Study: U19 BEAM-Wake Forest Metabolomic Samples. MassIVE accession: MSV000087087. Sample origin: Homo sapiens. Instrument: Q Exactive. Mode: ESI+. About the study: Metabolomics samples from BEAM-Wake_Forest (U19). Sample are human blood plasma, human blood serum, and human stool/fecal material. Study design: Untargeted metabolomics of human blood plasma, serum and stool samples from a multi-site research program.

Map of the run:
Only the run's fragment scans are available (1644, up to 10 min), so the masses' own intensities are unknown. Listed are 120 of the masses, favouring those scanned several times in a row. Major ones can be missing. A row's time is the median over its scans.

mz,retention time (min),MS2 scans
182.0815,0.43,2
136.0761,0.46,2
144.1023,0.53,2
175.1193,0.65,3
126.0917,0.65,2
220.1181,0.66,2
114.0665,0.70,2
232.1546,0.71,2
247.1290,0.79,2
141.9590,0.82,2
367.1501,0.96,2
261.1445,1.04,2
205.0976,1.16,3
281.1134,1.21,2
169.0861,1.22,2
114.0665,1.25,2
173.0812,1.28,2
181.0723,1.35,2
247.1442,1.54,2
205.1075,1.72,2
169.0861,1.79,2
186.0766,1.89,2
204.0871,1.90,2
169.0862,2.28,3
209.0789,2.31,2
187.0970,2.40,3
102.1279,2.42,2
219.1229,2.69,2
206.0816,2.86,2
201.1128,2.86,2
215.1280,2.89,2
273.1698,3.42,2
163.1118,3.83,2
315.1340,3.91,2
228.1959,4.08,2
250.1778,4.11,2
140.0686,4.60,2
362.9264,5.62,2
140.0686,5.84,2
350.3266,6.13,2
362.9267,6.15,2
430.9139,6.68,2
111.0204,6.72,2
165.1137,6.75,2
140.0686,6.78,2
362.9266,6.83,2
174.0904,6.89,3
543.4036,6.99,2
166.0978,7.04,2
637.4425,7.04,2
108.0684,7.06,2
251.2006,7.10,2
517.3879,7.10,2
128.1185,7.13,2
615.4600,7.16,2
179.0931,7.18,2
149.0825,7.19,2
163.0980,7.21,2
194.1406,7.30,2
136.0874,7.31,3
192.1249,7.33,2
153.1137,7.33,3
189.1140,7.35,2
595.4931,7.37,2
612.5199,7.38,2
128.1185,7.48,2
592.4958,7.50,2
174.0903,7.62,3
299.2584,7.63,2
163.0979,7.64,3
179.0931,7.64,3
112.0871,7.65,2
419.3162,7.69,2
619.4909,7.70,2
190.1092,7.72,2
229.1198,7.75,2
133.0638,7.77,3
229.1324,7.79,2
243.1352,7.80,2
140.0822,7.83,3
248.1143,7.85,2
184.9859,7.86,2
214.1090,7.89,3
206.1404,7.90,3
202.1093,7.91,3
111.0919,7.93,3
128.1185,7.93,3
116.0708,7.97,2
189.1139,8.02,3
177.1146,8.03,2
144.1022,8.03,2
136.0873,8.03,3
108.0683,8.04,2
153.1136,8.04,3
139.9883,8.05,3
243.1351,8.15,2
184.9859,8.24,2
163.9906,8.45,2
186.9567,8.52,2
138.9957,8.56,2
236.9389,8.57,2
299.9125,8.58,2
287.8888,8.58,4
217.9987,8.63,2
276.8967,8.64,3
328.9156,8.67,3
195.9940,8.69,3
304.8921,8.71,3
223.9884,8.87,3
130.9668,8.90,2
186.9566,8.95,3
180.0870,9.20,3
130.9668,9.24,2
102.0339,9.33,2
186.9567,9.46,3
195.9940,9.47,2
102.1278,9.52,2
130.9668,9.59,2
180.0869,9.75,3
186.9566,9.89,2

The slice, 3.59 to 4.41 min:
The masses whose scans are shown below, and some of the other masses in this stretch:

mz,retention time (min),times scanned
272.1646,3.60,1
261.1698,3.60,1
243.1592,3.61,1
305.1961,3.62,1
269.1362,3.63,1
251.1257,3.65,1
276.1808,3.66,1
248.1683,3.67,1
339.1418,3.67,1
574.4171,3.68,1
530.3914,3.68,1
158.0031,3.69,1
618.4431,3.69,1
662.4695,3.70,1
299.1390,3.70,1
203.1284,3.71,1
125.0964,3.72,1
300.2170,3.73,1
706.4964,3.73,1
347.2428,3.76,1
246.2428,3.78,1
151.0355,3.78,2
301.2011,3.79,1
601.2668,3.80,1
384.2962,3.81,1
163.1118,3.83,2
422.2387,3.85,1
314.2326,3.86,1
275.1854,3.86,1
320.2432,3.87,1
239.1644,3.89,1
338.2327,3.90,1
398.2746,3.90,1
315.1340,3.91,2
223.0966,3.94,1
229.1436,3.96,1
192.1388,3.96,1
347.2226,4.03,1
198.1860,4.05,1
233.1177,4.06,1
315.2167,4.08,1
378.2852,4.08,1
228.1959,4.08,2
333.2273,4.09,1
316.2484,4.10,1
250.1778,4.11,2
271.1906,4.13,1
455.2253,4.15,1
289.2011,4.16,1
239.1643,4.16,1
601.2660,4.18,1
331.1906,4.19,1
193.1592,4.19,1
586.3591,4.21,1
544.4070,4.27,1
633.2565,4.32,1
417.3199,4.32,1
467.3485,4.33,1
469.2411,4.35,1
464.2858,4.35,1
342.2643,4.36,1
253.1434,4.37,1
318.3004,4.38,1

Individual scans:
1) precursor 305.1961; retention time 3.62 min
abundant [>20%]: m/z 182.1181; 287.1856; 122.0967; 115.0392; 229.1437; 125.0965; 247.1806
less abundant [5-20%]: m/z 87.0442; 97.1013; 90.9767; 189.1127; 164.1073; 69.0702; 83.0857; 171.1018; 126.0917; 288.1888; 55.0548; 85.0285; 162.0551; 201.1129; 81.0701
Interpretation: C15H29O6+; most likely C15H28O6 as [M+H]+. No structure assigned.

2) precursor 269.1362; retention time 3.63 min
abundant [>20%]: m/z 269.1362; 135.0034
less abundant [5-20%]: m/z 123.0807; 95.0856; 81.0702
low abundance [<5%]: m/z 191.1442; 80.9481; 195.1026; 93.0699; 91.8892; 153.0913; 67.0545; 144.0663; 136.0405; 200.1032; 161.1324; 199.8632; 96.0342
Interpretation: Ion formula C12H22NaO5+; adduct and structure open. Another ion of the same compound would help confirm this.

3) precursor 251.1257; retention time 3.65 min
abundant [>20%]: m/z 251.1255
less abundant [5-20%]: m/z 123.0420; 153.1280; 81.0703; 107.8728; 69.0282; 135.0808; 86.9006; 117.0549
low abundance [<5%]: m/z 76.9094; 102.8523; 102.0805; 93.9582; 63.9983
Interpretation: Ion formula probably C12H20NaO4+. This scan alone may not settle the call.

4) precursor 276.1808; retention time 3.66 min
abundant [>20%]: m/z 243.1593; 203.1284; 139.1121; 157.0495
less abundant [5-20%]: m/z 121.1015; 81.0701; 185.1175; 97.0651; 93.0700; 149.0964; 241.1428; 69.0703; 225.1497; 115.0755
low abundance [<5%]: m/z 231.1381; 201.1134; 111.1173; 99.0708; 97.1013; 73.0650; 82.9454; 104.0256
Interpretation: Ion formula probably C13H26NO5+.

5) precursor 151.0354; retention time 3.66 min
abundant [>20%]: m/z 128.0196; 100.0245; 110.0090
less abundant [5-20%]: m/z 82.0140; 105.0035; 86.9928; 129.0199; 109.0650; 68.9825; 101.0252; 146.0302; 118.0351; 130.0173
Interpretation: Likely magnesium adduct ion: MgC5H7N2O2+. Estimated probability 0.79.

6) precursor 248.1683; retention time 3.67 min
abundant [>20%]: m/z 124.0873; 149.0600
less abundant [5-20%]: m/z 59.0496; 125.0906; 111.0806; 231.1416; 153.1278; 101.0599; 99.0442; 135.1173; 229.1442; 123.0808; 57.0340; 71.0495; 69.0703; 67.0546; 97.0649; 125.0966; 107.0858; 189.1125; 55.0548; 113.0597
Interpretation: Ion formula C12H26NO2S+; adduct and structure open. This scan alone may not settle the call.

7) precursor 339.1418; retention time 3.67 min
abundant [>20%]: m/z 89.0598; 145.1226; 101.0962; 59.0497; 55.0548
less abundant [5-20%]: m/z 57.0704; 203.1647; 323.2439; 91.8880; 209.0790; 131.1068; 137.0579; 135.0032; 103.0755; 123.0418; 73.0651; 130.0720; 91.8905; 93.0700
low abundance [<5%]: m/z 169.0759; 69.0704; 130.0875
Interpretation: Ion formula probably C15H24NaO7+. Another ion of the same compound would help confirm this. Estimated probability 0.73.
Assigned peaks: 55.0548 C4H7+ | 57.0704 C4H9+ | 59.0497 C3H7O+ | 69.0704 C5H9+ | 73.0651 C4H9O+ | 89.0598 C4H9O2+ | 93.0700 C7H9+ | 101.0962 C6H13O+ | 103.0755 C5H11O2+ | 123.0418 C5H8NaO2+ | 131.1068 C7H15O2+ | 137.0579 C6H10NaO2+ | 145.1226 C8H17O2+ | 203.1647 C11H23O3+ | 209.0790 C9H14NaO4+

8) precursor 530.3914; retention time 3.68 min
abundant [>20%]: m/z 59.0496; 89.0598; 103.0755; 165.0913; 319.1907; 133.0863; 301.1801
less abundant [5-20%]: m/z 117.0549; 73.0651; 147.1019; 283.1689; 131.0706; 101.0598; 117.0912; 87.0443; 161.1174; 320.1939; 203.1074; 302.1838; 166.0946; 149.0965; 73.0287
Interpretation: Low-mass fragments fit 165.0913 C10H13O2+, 161.1174 C8H17O3+, 149.0965 C10H13O+, 147.1019 C7H15O3+, 133.0863 C6H13O3+, 131.0706 C6H11O3+, 117.0912 C6H13O2+, 117.0549 C5H9O3+, 103.0755 C5H11O2+, 101.0598 C5H9O2+, 89.0598 C4H9O2+, 87.0443 C4H7O2+, 73.0651 C4H9O+, 73.0287 C3H5O2+, 59.0496 C3H7O+. Possible markers: 133.0863 (polyethylene glycol unit), 89.0598 (polyethylene glycol unit). No confident formula. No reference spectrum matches.

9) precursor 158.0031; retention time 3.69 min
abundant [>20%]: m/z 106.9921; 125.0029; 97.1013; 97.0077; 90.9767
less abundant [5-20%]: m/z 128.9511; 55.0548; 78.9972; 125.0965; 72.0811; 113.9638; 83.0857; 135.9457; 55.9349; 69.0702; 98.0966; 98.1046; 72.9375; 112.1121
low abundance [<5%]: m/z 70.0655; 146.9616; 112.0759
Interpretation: No confident formula. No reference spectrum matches.

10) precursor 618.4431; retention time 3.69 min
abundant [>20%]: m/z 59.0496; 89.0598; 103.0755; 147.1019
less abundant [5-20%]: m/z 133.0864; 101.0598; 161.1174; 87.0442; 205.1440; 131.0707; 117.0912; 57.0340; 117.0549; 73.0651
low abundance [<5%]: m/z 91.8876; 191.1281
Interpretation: C29H64NO12+; most likely C29H60O12 as [M+NH4]+. No structure assigned. Estimated probability 0.85.
Chance of each structure for C29H60O12 [M+NH4]+: 0.44 CCCCCCOCCOCCOCCOCCOCCOCCOCCOCCOCCOCCOCCOC | 0.56 none of these
Assigned peaks: 57.0340 C3H5O+ | 59.0496 C3H7O+ | 73.0651 C4H9O+ | 87.0442 C4H7O2+ | 89.0598 C4H9O2+ | 101.0598 C5H9O2+ | 103.0755 C5H11O2+ | 117.0549 C5H9O3+ | 117.0912 C6H13O2+ | 131.0707 C6H11O3+ | 133.0864 C6H13O3+ | 147.1019 C7H15O3+ | 161.1174 C8H17O3+ | 191.1281 C9H19O4+ | 205.1440 C10H21O4+

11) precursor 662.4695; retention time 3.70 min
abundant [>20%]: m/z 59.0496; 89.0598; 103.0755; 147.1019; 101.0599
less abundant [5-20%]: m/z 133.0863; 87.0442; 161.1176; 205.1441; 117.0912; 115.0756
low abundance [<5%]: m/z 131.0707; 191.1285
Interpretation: Ion formula probably C31H68NO13+. Estimated probability 0.81.
Chance of each structure for C31H64O13 [M+NH4]+: 0.49 CCCCCCOCCOCCOCCOCCOCCOCCOCCOCCOCCOCCOCCOCCOC | 0.51 none of these
Assigned peaks: 59.0496 C3H7O+ | 87.0442 C4H7O2+ | 89.0598 C4H9O2+ | 101.0599 C5H9O2+ | 103.0755 C5H11O2+ | 115.0756 C6H11O2+ | 117.0912 C6H13O2+ | 131.0707 C6H11O3+ | 133.0863 C6H13O3+ | 147.1019 C7H15O3+ | 161.1176 C8H17O3+ | 191.1285 C9H19O4+ | 205.1441 C10H21O4+

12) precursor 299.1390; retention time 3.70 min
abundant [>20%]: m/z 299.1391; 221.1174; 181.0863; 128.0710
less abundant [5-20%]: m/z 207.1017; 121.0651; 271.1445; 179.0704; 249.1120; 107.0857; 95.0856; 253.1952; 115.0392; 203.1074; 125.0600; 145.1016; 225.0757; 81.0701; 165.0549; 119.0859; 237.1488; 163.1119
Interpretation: C17H19N2O3+; most likely C17H18N2O3 as [M+H]+. No structure assigned. This scan alone may not settle the call. Estimated probability 0.73.
Assigned peaks: 81.0701 C6H9+ | 95.0856 C7H11+ | 107.0857 C8H11+ | 115.0392 C5H7O3+ | 119.0859 C9H11+ | 121.0651 C8H9O+ | 125.0600 C7H9O2+ | 128.0710 C6H10NO2+ | 145.1016 C11H13+ | 163.1119 C11H15O+ | 165.0549 C9H9O3+ | 179.0704 C10H11O3+ | 181.0863 C10H13O3+ | 203.1074 C13H15O2+ (loss of C4H4N2O) | 207.1017 C12H15O3+ (loss of C5H4N2) | 221.1174 C13H17O3+ (loss of C4H2N2) | 271.1445 C16H19N2O2+ (loss of CO) | 299.1391 C17H19N2O3+ precursor

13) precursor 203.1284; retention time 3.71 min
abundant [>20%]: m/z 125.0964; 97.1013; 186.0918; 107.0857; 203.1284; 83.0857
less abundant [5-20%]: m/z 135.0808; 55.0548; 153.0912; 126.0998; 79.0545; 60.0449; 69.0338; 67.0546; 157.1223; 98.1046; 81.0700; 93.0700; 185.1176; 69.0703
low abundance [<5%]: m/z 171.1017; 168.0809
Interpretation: [M+H]+ of C10H18O4; best candidate, uncertain: COC(=O)CCCCCCCC(=O)O. Estimated probability 0.64.
Chance of each structure for C10H18O4 [M+H]+: 0.64 COC(=O)CCCCCCCC(=O)O | 0.09 Sebacic acid, O=C(O)CCCCCCCCC(=O)O | 0.27 none of these
Assigned peaks: 55.0548 C4H7+ | 67.0546 C5H7+ | 69.0338 C4H5O+ | 69.0703 C5H9+ | 79.0545 C6H7+ | 81.0700 C6H9+ | 83.0857 C6H11+ | 93.0700 C7H9+ | 97.1013 C7H13+ | 107.0857 C8H11+ | 125.0964 C8H13O+ (loss of C2H6O3) | 135.0808 C9H11O+ | 153.0912 C9H13O2+ | 157.1223 C9H17O2+ (loss of CH2O2) | 171.1017 C9H15O3+ (loss of CH4O) | 185.1176 C10H17O3+ (loss of H2O) | 203.1284 C10H19O4+ precursor

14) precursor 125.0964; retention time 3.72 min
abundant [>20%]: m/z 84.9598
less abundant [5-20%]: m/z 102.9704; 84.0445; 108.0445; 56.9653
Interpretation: Ion formula probably C8H13O+. This scan alone may not settle the call. Much of the strong signal is not assigned to this ion.

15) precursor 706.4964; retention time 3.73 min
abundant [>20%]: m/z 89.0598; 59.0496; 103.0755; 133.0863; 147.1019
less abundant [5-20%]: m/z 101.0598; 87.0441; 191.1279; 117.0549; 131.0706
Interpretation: Ion formula probably C33H72NO14+. Estimated probability 0.53.
Chance of each structure for C33H68O14 [M+NH4]+: 0.12 CCCCCCOCCOCCOCCOCCOCCOCCOCCOCCOCCOCCOCCOCCOCCOC (in silico) | 0.88 none of these
Assigned peaks: 59.0496 C3H7O+ | 87.0441 C4H7O2+ | 89.0598 C4H9O2+ | 101.0598 C5H9O2+ | 103.0755 C5H11O2+ | 117.0549 C5H9O3+ | 131.0706 C6H11O3+ | 133.0863 C6H13O3+ | 147.1019 C7H15O3+ | 191.1279 C9H19O4+

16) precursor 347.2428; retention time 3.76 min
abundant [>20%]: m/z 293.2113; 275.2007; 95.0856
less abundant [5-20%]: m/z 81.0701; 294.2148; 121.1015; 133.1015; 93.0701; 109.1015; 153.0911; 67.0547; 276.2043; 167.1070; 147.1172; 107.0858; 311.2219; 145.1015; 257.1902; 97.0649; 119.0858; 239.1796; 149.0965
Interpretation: C18H35O6+; most likely C18H34O6 as [M+H]+. No structure assigned. Estimated probability 0.98. Likely class: Fatty Acyls.
Assigned peaks: 67.0547 C5H7+ | 81.0701 C6H9+ | 93.0701 C7H9+ | 95.0856 C7H11+ | 97.0649 C6H9O+ | 107.0858 C8H11+ | 109.1015 C8H13+ | 119.0858 C9H11+ | 121.1015 C9H13+ | 133.1015 C10H13+ | 145.1015 C11H13+ | 147.1172 C11H15+ | 149.0965 C10H13O+ | 153.0911 C9H13O2+ | 167.1070 C10H15O2+ | 257.1902 C18H25O+ | 275.2007 C18H27O2+ | 293.2113 C18H29O3+ (loss of 3 H2O) | 311.2219 C18H31O4+ (loss of 2 H2O)

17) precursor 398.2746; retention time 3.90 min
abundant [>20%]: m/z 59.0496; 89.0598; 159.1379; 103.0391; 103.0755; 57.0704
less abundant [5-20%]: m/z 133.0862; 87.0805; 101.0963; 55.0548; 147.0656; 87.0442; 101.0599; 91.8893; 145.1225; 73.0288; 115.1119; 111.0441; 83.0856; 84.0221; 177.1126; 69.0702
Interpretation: C18H40NO8+; most likely C18H36O8 as [M+NH4]+. No structure assigned. Estimated probability 0.97. Likely class: Carboxylic acids and derivatives.
Assigned peaks: 55.0548 C4H7+ | 57.0704 C4H9+ | 59.0496 C3H7O+ | 69.0702 C5H9+ | 73.0288 C3H5O2+ | 83.0856 C6H11+ | 87.0442 C4H7O2+ | 87.0805 C5H11O+ | 89.0598 C4H9O2+ | 101.0599 C5H9O2+ | 101.0963 C6H13O+ | 103.0391 C4H7O3+ | 103.0755 C5H11O2+ | 111.0441 C6H7O2+ | 115.1119 C7H15O+ | 133.0862 C6H13O3+ | 145.1225 C8H17O2+ | 147.0656 C6H11O4+ | 159.1379 C9H19O2+ | 177.1126 C8H17O4+

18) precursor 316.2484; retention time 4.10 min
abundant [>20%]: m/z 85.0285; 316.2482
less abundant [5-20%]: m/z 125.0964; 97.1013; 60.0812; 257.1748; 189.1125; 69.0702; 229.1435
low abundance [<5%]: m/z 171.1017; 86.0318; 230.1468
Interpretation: Lipid: CAR 10:0 (C17H33NO4, [M+H]+).
Assigned peaks: 60.0812 C3H10N+ | 69.0702 C5H9+ | 85.0285 C4H5O2+ | 97.1013 C7H13+ | 125.0964 C8H13O+ | 171.1017 C9H15O3+ | 189.1125 C9H17O4+ | 229.1435 C12H21O4+ (loss of C5H13N) | 257.1748 C14H25O4+ (loss of C3H9N) | 316.2482 C17H34NO4+ precursor

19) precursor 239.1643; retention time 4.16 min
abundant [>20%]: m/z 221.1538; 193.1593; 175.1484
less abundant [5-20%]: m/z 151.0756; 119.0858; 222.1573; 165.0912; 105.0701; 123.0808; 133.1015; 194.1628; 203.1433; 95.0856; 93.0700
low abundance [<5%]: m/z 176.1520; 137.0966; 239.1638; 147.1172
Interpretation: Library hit: 3,4-Dimethyl-5-pentyl-2-furanpropanoic acid; C14H22O3; [M+H]+; CCCCCc1oc(CCC(=O)O)c(C)c1C.
Assigned peaks: 93.0700 C7H9+ | 95.0856 C7H11+ | 105.0701 C8H9+ | 119.0858 C9H11+ | 123.0808 C8H11O+ | 133.1015 C10H13+ | 137.0966 C9H13O+ | 147.1172 C11H15+ (loss of C3H8O3) | 151.0756 C9H11O2+ (loss of C5H12O) | 165.0912 C10H13O2+ (loss of C4H10O) | 175.1484 C13H19+ (loss of CH2O2 + H2O) | 193.1593 C13H21O+ (loss of CH2O2) | 203.1433 C14H19O+ (loss of 2 H2O) | 221.1538 C14H21O2+ (loss of H2O) | 239.1638 C14H23O3+ precursor

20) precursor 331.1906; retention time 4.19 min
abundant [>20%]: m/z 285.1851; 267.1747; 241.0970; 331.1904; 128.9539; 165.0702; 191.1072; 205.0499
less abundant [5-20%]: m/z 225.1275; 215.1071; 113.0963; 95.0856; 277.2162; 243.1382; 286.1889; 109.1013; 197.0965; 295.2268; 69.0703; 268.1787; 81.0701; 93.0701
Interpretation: [M+H]+ of C20H26O4; best candidate, uncertain: Carnosol, CC(C)c1cc2c(c(O)c1O)C13CCCC(C)(C)C1CC2OC3=O. Estimated probability 0.66.
Chance of each structure for C20H26O4 [M+H]+: 0.66 Carnosol, CC(C)c1cc2c(c(O)c1O)C13CCCC(C)(C)C1CC2OC3=O | 0.05 CC(C)C1=CC(=O)C2=C(CCC3C(C)(C(=O)O)CCCC23C)C1=O | 0.05 CC(C)c1cc(O)c2c(c1O)C1CC3C(C)(C)CCCC23C(=O)O1 | 0.24 none of these
Assigned peaks: 69.0703 C5H9+ | 81.0701 C6H9+ | 93.0701 C7H9+ | 95.0856 C7H11+ | 109.1013 C8H13+ | 113.0963 C7H13O+ | 165.0702 C13H9+ | 191.1072 C12H15O2+ | 197.0965 C14H13O+ | 205.0499 C11H9O4+ | 215.1071 C14H15O2+ | 225.1275 C16H17O+ | 243.1382 C16H19O2+ (loss of C4H8O2) | 267.1747 C19H23O+ (loss of CH2O2 + H2O) | 285.1851 C19H25O2+ (loss of CH2O2) | 331.1904 C20H27O4+ precursor

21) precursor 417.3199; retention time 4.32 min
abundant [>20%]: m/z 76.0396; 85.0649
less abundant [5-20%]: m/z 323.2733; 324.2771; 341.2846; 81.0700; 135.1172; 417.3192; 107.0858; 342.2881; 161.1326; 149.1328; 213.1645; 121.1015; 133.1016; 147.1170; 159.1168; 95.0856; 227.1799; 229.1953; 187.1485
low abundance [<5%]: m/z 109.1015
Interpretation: Low-mass fragments fit 161.1326 C12H17+, 159.1168 C12H15+, 149.1328 C11H17+, 147.1170 C11H15+, 135.1172 C10H15+, 133.1016 C10H13+, 121.1015 C9H13+, 107.0858 C8H11+, 95.0856 C7H11+, 85.0649 C5H9O+, 81.0700 C6H9+, 76.0396 C2H6NO2+. No confident formula. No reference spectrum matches.

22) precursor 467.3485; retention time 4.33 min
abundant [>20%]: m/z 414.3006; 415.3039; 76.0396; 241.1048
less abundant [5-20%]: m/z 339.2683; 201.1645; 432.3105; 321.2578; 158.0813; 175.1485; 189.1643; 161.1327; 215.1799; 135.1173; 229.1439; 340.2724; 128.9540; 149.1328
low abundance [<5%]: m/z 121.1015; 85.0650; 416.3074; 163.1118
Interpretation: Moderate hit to Glycoursodeoxycholic acid, CC(CCC(=O)NCC(=O)O)C1CCC2C3C(O)CC4CC(O)CCC4(C)C3CCC12C; C26H43NO5 as [M+NH4]+. The formula is firmer than the structure.
Assigned peaks: 76.0396 C2H6NO2+ | 149.1328 C11H17+ | 158.0813 C7H12NO3+ | 161.1327 C12H17+ | 163.1118 C11H15O+ | 175.1485 C13H19+ | 189.1643 C14H21+ | 201.1645 C15H21+ | 215.1799 C16H23+ | 321.2578 C24H33+ | 339.2683 C24H35O+ | 414.3006 C26H40NO3+ (loss of 2 H2O + NH3) | 432.3105 C26H42NO4+ (loss of H2O + NH3)

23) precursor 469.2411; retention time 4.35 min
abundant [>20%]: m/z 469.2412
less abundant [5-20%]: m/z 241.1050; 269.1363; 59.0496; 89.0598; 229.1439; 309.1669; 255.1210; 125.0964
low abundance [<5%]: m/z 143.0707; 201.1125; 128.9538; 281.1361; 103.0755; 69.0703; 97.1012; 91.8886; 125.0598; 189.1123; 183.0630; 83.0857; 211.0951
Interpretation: C22H38NaO9+; most likely C22H38O9 as [M+Na]+. No structure assigned. Estimated probability 0.96.
Assigned peaks: 59.0496 C3H7O+ | 69.0703 C5H9+ | 83.0857 C6H11+ | 89.0598 C4H9O2+ | 97.1012 C7H13+ | 103.0755 C5H11O2+ | 125.0598 C7H9O2+ | 125.0964 C8H13O+ | 143.0707 C7H11O3+ | 183.0630 C7H12NaO4+ | 189.1123 C9H17O4+ | 201.1125 C10H17O4+ | 211.0951 C9H16NaO4+ | 229.1439 C12H21O4+ | 241.1050 C10H18NaO5+ | 255.1210 C11H20NaO5+ | 269.1363 C12H22NaO5+ | 281.1361 C13H22NaO5+ | 309.1669 C15H26NaO5+ | 469.2412 C22H38NaO9+ precursor

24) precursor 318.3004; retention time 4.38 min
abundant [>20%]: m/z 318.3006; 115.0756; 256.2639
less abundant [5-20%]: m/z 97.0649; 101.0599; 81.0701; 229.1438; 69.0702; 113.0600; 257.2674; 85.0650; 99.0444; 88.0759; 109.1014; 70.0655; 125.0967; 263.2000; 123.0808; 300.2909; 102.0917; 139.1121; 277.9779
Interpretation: Ion formula probably C18H40NO3+. Estimated probability 0.86.
Assigned peaks: 69.0702 C5H9+ | 70.0655 C4H8N+ | 81.0701 C6H9+ | 85.0650 C5H9O+ | 88.0759 C4H10NO+ | 97.0649 C6H9O+ | 99.0444 C5H7O2+ | 101.0599 C5H9O2+ | 102.0917 C5H12NO+ | 109.1014 C8H13+ | 113.0600 C6H9O2+ | 115.0756 C6H11O2+ | 123.0808 C8H11O+ | 125.0967 C8H13O+ | 139.1121 C9H15O+ | 256.2639 C16H34NO+ (loss of C2H6O2) | 300.2909 C18H38NO2+ (loss of H2O) | 318.3006 C18H40NO3+ precursor

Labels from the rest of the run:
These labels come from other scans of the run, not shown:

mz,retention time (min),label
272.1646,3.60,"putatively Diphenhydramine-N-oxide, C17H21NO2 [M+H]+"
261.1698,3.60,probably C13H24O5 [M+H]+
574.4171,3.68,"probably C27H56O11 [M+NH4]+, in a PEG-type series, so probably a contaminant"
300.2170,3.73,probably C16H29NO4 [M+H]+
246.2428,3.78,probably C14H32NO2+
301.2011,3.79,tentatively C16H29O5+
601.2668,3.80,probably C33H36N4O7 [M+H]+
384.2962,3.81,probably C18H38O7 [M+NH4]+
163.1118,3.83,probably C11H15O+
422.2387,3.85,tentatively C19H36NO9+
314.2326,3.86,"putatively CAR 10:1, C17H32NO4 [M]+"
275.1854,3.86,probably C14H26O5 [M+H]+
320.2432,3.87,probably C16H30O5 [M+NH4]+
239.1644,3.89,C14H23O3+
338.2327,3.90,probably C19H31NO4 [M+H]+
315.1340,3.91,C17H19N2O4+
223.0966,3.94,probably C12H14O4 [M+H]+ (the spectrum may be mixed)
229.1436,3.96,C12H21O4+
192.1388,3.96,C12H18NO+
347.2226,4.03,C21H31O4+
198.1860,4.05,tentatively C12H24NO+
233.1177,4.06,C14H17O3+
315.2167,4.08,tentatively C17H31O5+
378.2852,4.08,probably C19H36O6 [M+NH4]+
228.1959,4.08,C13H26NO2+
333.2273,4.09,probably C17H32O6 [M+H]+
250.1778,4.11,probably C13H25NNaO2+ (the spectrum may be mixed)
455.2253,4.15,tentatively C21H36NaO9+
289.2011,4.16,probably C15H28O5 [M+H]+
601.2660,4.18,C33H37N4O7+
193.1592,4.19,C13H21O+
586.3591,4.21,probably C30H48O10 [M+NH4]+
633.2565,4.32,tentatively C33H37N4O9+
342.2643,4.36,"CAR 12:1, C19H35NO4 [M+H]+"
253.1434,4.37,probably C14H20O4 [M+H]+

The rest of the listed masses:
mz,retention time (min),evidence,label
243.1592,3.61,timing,probably [M+H-H2O]+ of the molecule that gives 261.1698 (C13H24O5)
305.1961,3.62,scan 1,probably C15H28O6 [M+H]+
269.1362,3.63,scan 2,probably C12H22NaO5+
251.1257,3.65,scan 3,tentatively C12H20NaO4+
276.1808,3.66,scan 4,tentatively C13H26NO5+
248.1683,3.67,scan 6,probably C12H26NO2S+
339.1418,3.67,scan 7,tentatively C15H24NaO7+
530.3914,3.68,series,"probably an ethoxylated polymer, in a series with steps of C2H4O"
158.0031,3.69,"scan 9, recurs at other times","no label (perhaps background, or a peak's tail)"
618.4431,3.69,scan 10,"probably C29H60O12 [M+NH4]+, in a PEG-type series, so probably a contaminant"
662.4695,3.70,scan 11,"tentatively C31H68NO13+, in a PEG-type series, so probably a contaminant"
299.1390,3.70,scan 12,probably C17H18N2O3 [M+H]+
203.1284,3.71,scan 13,"tentatively COC(=O)CCCCCCCC(=O)O, C10H18O4 [M+H]+"
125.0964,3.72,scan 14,tentatively C8H13O+ (the spectrum may be mixed)
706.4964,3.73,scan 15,"tentatively C33H72NO14+, in a PEG-type series, so probably a contaminant"
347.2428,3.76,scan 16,probably C18H34O6 [M+H]+
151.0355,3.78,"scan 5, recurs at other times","probably a magnesium adduct ion (perhaps background, or a peak's tail)"
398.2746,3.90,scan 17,probably C18H36O8 [M+NH4]+
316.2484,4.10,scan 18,"CAR 10:0, C17H33NO4 [M+H]+"
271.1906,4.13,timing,probably [M+H-H2O]+ of the molecule that gives 289.2011 (C15H28O5)
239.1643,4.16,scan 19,"putatively 3,4-Dimethyl-5-pentyl-2-furanpropanoic acid, C14H22O3 [M+H]+"
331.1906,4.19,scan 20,"tentatively Carnosol, C20H26O4 [M+H]+"
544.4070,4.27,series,"probably an ethoxylated polymer, in a series with steps of C2H4O"
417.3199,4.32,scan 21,no label
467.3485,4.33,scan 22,"tentatively Glycoursodeoxycholic acid or an isomer, C26H43NO5 [M+NH4]+"
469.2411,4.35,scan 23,probably C22H38O9 [M+Na]+
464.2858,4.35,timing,probably [M+NH4]+ of the molecule that gives 469.2411 (C22H38O9)
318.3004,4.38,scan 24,tentatively C18H40NO3+

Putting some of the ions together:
- At 3.60 min, 2 masses probably come from one molecule, C13H24O5: 261.1698 [M+H]+ and 243.1592 [M+H-H2O]+.
- At 4.16 min, 2 masses probably come from one molecule, C15H28O5: 289.2011 [M+H]+ and 271.1906 [M+H-H2O]+.
- At 4.35 min, 2 masses probably come from one molecule, C22H38O9: 469.2411 [M+Na]+ and 464.2858 [M+NH4]+.